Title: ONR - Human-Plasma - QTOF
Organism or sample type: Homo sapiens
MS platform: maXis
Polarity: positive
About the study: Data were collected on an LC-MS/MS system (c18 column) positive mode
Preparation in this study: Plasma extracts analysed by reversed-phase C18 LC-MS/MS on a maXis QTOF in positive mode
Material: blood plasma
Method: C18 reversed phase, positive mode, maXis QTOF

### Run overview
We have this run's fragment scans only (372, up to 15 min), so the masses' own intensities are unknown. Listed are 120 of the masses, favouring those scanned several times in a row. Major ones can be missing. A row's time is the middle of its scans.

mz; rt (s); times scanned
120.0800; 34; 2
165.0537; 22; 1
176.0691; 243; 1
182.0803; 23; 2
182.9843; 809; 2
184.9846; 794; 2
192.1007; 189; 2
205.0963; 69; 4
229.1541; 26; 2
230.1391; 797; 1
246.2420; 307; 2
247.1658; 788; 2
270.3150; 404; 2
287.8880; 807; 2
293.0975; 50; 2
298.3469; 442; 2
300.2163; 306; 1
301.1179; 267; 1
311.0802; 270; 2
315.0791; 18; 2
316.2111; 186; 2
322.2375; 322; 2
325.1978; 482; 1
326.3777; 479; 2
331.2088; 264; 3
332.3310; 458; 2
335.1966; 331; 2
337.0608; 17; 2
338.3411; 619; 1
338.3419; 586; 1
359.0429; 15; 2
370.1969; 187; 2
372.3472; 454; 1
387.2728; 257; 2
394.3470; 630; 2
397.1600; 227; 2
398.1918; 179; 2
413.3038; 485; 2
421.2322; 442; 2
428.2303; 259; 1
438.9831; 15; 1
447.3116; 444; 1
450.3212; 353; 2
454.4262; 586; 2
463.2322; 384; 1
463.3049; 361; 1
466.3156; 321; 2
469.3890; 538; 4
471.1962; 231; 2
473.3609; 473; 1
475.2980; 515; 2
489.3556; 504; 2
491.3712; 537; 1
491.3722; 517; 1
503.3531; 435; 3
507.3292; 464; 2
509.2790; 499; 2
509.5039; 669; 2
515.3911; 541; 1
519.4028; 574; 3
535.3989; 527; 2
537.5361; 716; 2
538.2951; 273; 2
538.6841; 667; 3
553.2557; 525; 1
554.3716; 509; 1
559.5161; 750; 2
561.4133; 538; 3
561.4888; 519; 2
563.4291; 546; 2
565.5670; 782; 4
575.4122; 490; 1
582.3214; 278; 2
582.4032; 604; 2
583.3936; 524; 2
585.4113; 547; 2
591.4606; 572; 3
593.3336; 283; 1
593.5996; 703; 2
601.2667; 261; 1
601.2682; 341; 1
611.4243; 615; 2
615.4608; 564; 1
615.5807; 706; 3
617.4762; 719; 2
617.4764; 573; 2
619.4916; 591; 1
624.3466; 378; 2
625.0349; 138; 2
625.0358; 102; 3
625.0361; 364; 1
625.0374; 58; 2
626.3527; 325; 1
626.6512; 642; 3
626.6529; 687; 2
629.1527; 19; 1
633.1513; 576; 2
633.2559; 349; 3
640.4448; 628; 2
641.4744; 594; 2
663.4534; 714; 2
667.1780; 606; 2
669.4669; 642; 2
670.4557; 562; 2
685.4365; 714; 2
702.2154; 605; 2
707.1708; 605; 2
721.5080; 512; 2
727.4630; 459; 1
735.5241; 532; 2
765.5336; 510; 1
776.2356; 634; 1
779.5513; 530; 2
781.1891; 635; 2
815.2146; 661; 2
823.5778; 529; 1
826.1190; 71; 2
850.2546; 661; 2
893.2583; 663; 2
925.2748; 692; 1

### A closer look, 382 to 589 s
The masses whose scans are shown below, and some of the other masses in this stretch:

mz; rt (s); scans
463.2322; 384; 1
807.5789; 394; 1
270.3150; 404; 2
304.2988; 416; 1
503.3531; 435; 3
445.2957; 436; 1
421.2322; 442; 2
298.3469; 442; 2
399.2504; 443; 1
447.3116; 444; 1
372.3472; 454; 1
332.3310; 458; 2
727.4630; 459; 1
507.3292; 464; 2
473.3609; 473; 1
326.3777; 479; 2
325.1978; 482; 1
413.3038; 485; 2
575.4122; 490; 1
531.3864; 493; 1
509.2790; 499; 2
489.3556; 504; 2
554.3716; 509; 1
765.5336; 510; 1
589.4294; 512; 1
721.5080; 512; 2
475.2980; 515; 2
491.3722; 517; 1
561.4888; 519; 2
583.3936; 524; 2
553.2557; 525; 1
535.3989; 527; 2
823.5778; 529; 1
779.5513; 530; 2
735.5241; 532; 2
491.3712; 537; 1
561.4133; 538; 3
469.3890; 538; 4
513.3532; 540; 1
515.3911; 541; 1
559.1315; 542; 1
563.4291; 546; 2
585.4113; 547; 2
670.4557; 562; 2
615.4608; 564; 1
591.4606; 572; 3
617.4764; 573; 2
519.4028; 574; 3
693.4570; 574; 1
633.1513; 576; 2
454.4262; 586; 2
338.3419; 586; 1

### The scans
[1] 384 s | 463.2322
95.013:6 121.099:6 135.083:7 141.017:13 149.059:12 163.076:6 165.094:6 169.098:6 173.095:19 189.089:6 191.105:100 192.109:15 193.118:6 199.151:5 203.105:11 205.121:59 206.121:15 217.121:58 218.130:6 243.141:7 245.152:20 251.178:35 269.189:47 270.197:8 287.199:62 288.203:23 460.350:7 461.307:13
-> Tentative composition C25H35O8+. Confidence 0.84.
Fragment ions: 95.013 = C5H3O2+; 141.017 = C6H5O4+; 149.059 = C9H9O2+; 173.095 = C12H13O+; 189.089 = C12H13O2+; 191.105 = C12H15O2+; 203.105 = C13H15O2+; 205.121 = C13H17O2+; 217.121 = C14H17O2+; 245.152 = C16H21O2+; 251.178 = C19H23+; 269.189 = C19H25O+ (C6H10O7 lost); 287.199 = C19H27O2+ (C6H8O6 lost)

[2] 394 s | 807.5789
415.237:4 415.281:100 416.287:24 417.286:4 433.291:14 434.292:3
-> Composition C48H80NaO8+; not identified further. Confidence 0.97. Class: Steroids and steroid derivatives.

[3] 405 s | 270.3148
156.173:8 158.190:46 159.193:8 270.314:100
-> [M]+ of C18H40N, probably Dimethyldioctylammonium, CCCCCCCC[N+](C)(C)CCCCCCCC. Confidence 0.83.
Candidates for C18H40N [M]+, with the chance of each: Dimethyldioctylammonium, CCCCCCCC[N+](C)(C)CCCCCCCC: 83%; something else: 17%
Fragment ions: 156.173 = C10H22N+ (C8H18 lost); 158.190 = C10H24N+ (C8H16 lost); 270.314 = C18H40N+ precursor

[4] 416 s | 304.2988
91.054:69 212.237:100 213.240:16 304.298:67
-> Benzododecinium, CCCCCCCCCCCC[N+](C)(C)Cc1ccccc1 or a close isomer (C21H38N, [M]+). Confidence 0.97. Class: Benzene and substituted derivatives.
Fragment ions: 91.054 = C7H7+; 212.237 = C14H30N+ (C7H8 lost); 304.298 = C21H38N+ precursor

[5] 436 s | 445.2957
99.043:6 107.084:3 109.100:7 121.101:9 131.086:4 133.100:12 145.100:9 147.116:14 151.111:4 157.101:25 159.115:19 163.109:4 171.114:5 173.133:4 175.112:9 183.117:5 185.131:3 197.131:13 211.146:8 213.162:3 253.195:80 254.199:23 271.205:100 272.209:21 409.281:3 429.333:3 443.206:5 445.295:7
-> C27H41O5+; most likely C27H40O5 as [M+H]+. No structure assigned. Confidence 0.96.
Fragment ions: 99.043 = C5H7O2+; 109.100 = C8H13+; 121.101 = C9H13+; 133.100 = C10H13+; 145.100 = C11H13+; 147.116 = C11H15+; 151.111 = C10H15O+; 157.101 = C12H13+; 159.115 = C12H15+; 175.112 = C12H15O+; 197.131 = C15H17+; 211.146 = C16H19+; 253.195 = C19H25+ (C8H16O5 lost); 271.205 = C19H27O+ (C8H14O4 lost); 445.295 = C27H41O5+ precursor

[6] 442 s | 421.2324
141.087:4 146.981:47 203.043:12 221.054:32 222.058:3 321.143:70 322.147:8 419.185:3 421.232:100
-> Composition C18H39NaO7P+; not identified further. Confidence 1.00. Class: Organic phosphoric acids and derivatives.
Fragment ions: 141.087 = C6H14NaO2+; 146.981 = C2H5NaO4P+; 203.043 = C6H13NaO4P+; 221.054 = C6H15NaO5P+; 321.143 = C12H27NaO6P+ (C6H12O lost); 421.232 = C18H39NaO7P+ precursor

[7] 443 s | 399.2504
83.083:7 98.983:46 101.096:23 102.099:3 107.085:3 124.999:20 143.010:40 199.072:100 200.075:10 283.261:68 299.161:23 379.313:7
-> C18H40O7P+; most likely C18H39O7P as [M+H]+. No structure assigned. Confidence 0.93. Class: Organic phosphoric acids and derivatives. This ion alone may not settle the call.
Fragment ions: 98.983 = H4O4P+; 101.096 = C6H13O+; 124.999 = C2H6O4P+; 143.010 = C2H8O5P+; 199.072 = C6H16O5P+; 299.161 = C12H28O6P+ (C6H12O lost)

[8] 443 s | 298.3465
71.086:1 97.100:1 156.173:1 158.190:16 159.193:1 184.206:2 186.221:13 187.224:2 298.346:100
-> Composition C20H44N+; not identified further. Confidence 1.00. Class: Organonitrogen compounds.
Fragment ions: 156.173 = C10H22N+ (C10H22 lost); 158.190 = C10H24N+ (C10H20 lost); 184.206 = C12H26N+ (C8H18 lost); 186.221 = C12H28N+ (C8H16 lost); 298.346 = C20H44N+ precursor

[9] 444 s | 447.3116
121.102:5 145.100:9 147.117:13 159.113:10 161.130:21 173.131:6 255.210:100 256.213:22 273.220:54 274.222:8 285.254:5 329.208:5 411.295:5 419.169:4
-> C27H43O5+; most likely C27H42O5 as [M+H]+. No structure assigned. Confidence 0.97. Class: Steroids and steroid derivatives.
Fragment ions: 145.100 = C11H13+; 161.130 = C12H17+; 173.131 = C13H17+; 255.210 = C19H27+ (C8H16O5 lost); 273.220 = C19H29O+ (C8H14O4 lost); 285.254 = C21H33+ (C6H10O5 lost); 329.208 = C21H29O3+ (C6H14O2 lost)

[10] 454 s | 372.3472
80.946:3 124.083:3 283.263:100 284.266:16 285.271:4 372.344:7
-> [M]+ of C22H46NO3; a weak lead is 2-hexadecanoyloxyethyl-(2-hydroxyethyl)-dimethylazanium, CCCCCCCCCCCCCCCC(=O)OCC[N+](C)(C)CCO or something close to it. Confidence 0.63. Class: Organonitrogen compounds.
Fragment ions: 283.263 = C18H35O2+ (C4H11NO lost); 372.344 = C22H46NO3+ precursor

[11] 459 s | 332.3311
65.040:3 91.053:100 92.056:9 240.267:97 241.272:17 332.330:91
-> Benzyl-dimethyl-tetradecylammonium, CCCCCCCCCCCCCC[N+](C)(C)Cc1ccccc1 or a close isomer (C23H42N, [M]+). Confidence 0.97. Class: Benzene and substituted derivatives.
Fragment ions: 91.053 = C7H7+; 240.267 = C16H34N+ (C7H8 lost); 332.330 = C23H42N+ precursor

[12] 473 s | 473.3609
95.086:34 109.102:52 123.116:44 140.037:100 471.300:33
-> Tentative composition C30H49O4+.

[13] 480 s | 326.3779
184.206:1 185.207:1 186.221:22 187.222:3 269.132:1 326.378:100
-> Didecyl-dimethylammonium, CCCCCCCCCC[N+](C)(C)CCCCCCCCCC or a close isomer (C22H48N, [M]+). Confidence 0.96. Class: Organonitrogen compounds.
Fragment ions: 184.206 = C12H26N+ (C10H22 lost); 186.221 = C12H28N+ (C10H20 lost); 326.378 = C22H48N+ precursor

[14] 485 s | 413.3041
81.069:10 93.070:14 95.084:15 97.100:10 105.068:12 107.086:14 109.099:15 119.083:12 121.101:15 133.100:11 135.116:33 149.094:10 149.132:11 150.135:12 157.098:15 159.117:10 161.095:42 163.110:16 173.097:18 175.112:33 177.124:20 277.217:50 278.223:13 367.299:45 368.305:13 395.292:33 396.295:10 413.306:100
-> Neutral losses: H2O to 395.292, CH2O2 to 367.299. Low-mass fragments fit 159.117 C12H15+, 149.132 C11H17+, 135.116 C10H15+, 133.100 C10H13+, 121.101 C9H13+, 107.086 C8H11+, 97.100 C7H13+, 95.084 C7H11+, 93.070 C7H9+, 81.069 C6H9+.

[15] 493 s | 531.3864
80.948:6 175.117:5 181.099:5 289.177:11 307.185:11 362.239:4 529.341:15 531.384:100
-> Tentative composition C27H56NaO8+. This ion alone may not settle the call.

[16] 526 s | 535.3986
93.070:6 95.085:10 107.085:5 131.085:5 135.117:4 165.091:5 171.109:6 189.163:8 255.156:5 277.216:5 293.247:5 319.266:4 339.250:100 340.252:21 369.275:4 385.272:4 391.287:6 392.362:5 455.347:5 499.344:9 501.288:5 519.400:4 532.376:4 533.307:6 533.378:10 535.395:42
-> Low-mass fragments fit 131.085 C10H11+, 95.085 C7H11+, 93.070 C7H9+.

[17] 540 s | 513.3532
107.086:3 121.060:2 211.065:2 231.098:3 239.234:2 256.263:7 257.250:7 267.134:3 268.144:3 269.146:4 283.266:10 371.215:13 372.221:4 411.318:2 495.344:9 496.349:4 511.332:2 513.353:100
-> Tentative composition C30H50NaO5+. This ion alone may not settle the call. Confidence 0.69.
Fragment ions: 121.060 = C6H10NaO+; 239.234 = C16H31O+; 267.134 = C16H20NaO2+; 371.215 = C21H32NaO4+ (C9H18O lost); 411.318 = C26H44NaO2+ (C4H6O3 lost); 495.344 = C30H48NaO4+ (H2O lost); 513.353 = C30H50NaO5+ precursor

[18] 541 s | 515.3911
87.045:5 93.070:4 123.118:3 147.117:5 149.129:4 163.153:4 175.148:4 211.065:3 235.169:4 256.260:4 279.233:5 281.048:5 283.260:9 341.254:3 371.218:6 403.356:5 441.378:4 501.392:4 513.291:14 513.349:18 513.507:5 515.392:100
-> Low-mass fragments fit 163.153 C6H19N4O+, 93.070 C7H9+, 87.045 C4H7O2+.

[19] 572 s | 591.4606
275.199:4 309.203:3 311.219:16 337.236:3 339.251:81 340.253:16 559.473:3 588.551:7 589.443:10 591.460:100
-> Tentative composition C36H63O6+. A better scan would help confirm this. Confidence 0.75.
Fragment ions: 275.199 = C18H27O2+; 311.219 = C18H31O4+; 339.251 = C20H35O4+; 591.460 = C36H63O6+ precursor

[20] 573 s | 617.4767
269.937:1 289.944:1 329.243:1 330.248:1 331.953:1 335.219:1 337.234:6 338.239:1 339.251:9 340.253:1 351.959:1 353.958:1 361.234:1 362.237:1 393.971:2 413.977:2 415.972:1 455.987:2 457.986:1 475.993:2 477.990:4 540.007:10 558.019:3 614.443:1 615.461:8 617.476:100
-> Tentative composition C36H66NaO6+. A better scan would help confirm this.

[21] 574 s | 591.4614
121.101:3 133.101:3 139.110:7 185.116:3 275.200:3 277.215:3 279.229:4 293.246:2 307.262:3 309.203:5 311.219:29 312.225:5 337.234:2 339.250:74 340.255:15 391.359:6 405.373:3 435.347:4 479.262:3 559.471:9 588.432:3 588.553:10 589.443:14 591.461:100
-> Tentative composition C36H63O6+. A better scan would help confirm this. Confidence 0.74.
Fragment ions: 121.101 = C9H13+; 139.110 = C9H15O+; 185.116 = C10H17O3+; 275.200 = C18H27O2+; 279.229 = C18H31O2+; 309.203 = C18H29O4+; 311.219 = C18H31O4+; 339.250 = C20H35O4+; 435.347 = C27H47O4+ (C9H16O2 lost); 591.461 = C36H63O6+ precursor

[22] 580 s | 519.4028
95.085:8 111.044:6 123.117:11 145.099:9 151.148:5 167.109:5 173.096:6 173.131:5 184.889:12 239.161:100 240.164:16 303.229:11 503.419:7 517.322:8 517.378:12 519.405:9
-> Low-mass fragments fit 173.131 C13H17+, 151.148 C11H19+, 123.117 C9H15+, 111.044 C6H7O2+, 95.085 C7H11+.

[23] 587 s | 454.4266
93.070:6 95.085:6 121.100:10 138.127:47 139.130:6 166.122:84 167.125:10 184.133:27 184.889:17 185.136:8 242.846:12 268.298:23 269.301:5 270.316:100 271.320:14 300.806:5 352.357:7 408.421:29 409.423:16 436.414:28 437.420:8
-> [M+H]+ of C28H55NO3; a weak lead is 10-(octadecylamino)-10-oxodecanoic acid, CCCCCCCCCCCCCCCCCCNC(=O)CCCCCCCCC(=O)O or something close to it. Confidence 0.68. Class: Fatty Acyls.
Fragment ions: 93.070 = C7H9+; 95.085 = C7H11+; 121.100 = C9H13+; 138.127 = C9H16N+; 166.122 = C10H16NO+; 184.133 = C10H18NO2+; 268.298 = C18H38N+ (C10H18O3 lost); 270.316 = C18H40N+ (C10H16O3 lost); 352.357 = C23H46NO+ (C5H10O2 lost); 436.414 = C28H54NO2+ (H2O lost)

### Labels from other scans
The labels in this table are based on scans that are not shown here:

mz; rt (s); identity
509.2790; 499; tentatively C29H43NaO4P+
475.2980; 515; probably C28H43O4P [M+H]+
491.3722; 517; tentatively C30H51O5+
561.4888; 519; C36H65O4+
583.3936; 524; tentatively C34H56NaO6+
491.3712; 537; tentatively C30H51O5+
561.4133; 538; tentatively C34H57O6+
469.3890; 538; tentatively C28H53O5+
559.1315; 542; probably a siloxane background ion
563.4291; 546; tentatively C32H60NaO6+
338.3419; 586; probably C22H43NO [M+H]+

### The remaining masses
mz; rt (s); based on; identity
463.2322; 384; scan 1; tentatively C25H35O8+
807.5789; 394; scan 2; C48H80NaO8+
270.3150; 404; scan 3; likely Dimethyldioctylammonium, C18H40N [M]+, usually a lab contaminant
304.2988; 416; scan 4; Benzododecinium or an isomer, C21H38N [M]+, usually a lab contaminant
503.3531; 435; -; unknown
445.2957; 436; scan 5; probably C27H40O5 [M+H]+
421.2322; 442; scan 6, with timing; probably [M+Na]+ of the molecule that gives 399.2504 (C18H39O7P)
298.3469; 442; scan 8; C20H44N+
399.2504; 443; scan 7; probably C18H39O7P [M+H]+
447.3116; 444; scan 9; probably C27H42O5 [M+H]+
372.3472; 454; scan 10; tentatively 2-hexadecanoyloxyethyl-(2-hydroxyethyl)-dimethylazanium or an isomer, C22H46NO3 [M]+
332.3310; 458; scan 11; Benzyl-dimethyl-tetradecylammonium or an isomer, C23H42N [M]+, usually a lab contaminant
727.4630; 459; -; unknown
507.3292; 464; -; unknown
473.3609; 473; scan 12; tentatively C30H49O4+
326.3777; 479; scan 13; Didecyl-dimethylammonium or an isomer, C22H48N [M]+, usually a lab contaminant
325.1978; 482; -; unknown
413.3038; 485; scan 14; unknown
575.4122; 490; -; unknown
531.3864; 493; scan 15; tentatively C27H56NaO8+
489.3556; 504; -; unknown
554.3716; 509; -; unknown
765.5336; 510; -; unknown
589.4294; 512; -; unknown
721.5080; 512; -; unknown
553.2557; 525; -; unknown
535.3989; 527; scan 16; unknown
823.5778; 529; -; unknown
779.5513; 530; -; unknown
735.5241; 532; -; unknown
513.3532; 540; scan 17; tentatively C30H50NaO5+
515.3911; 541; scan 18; unknown
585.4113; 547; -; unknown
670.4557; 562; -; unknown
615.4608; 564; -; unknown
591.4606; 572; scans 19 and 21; tentatively C36H63O6+
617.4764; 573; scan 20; tentatively C36H66NaO6+
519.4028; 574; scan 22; unknown
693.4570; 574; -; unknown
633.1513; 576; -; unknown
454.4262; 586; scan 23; tentatively 10-(octadecylamino)-10-oxodecanoic acid or an isomer, C28H55NO3 [M+H]+, usually a lab contaminant

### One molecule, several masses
- At 443 s, 2 masses probably come from one molecule, C18H39O7P: 399.2504 [M+H]+ and 421.2322 [M+Na]+.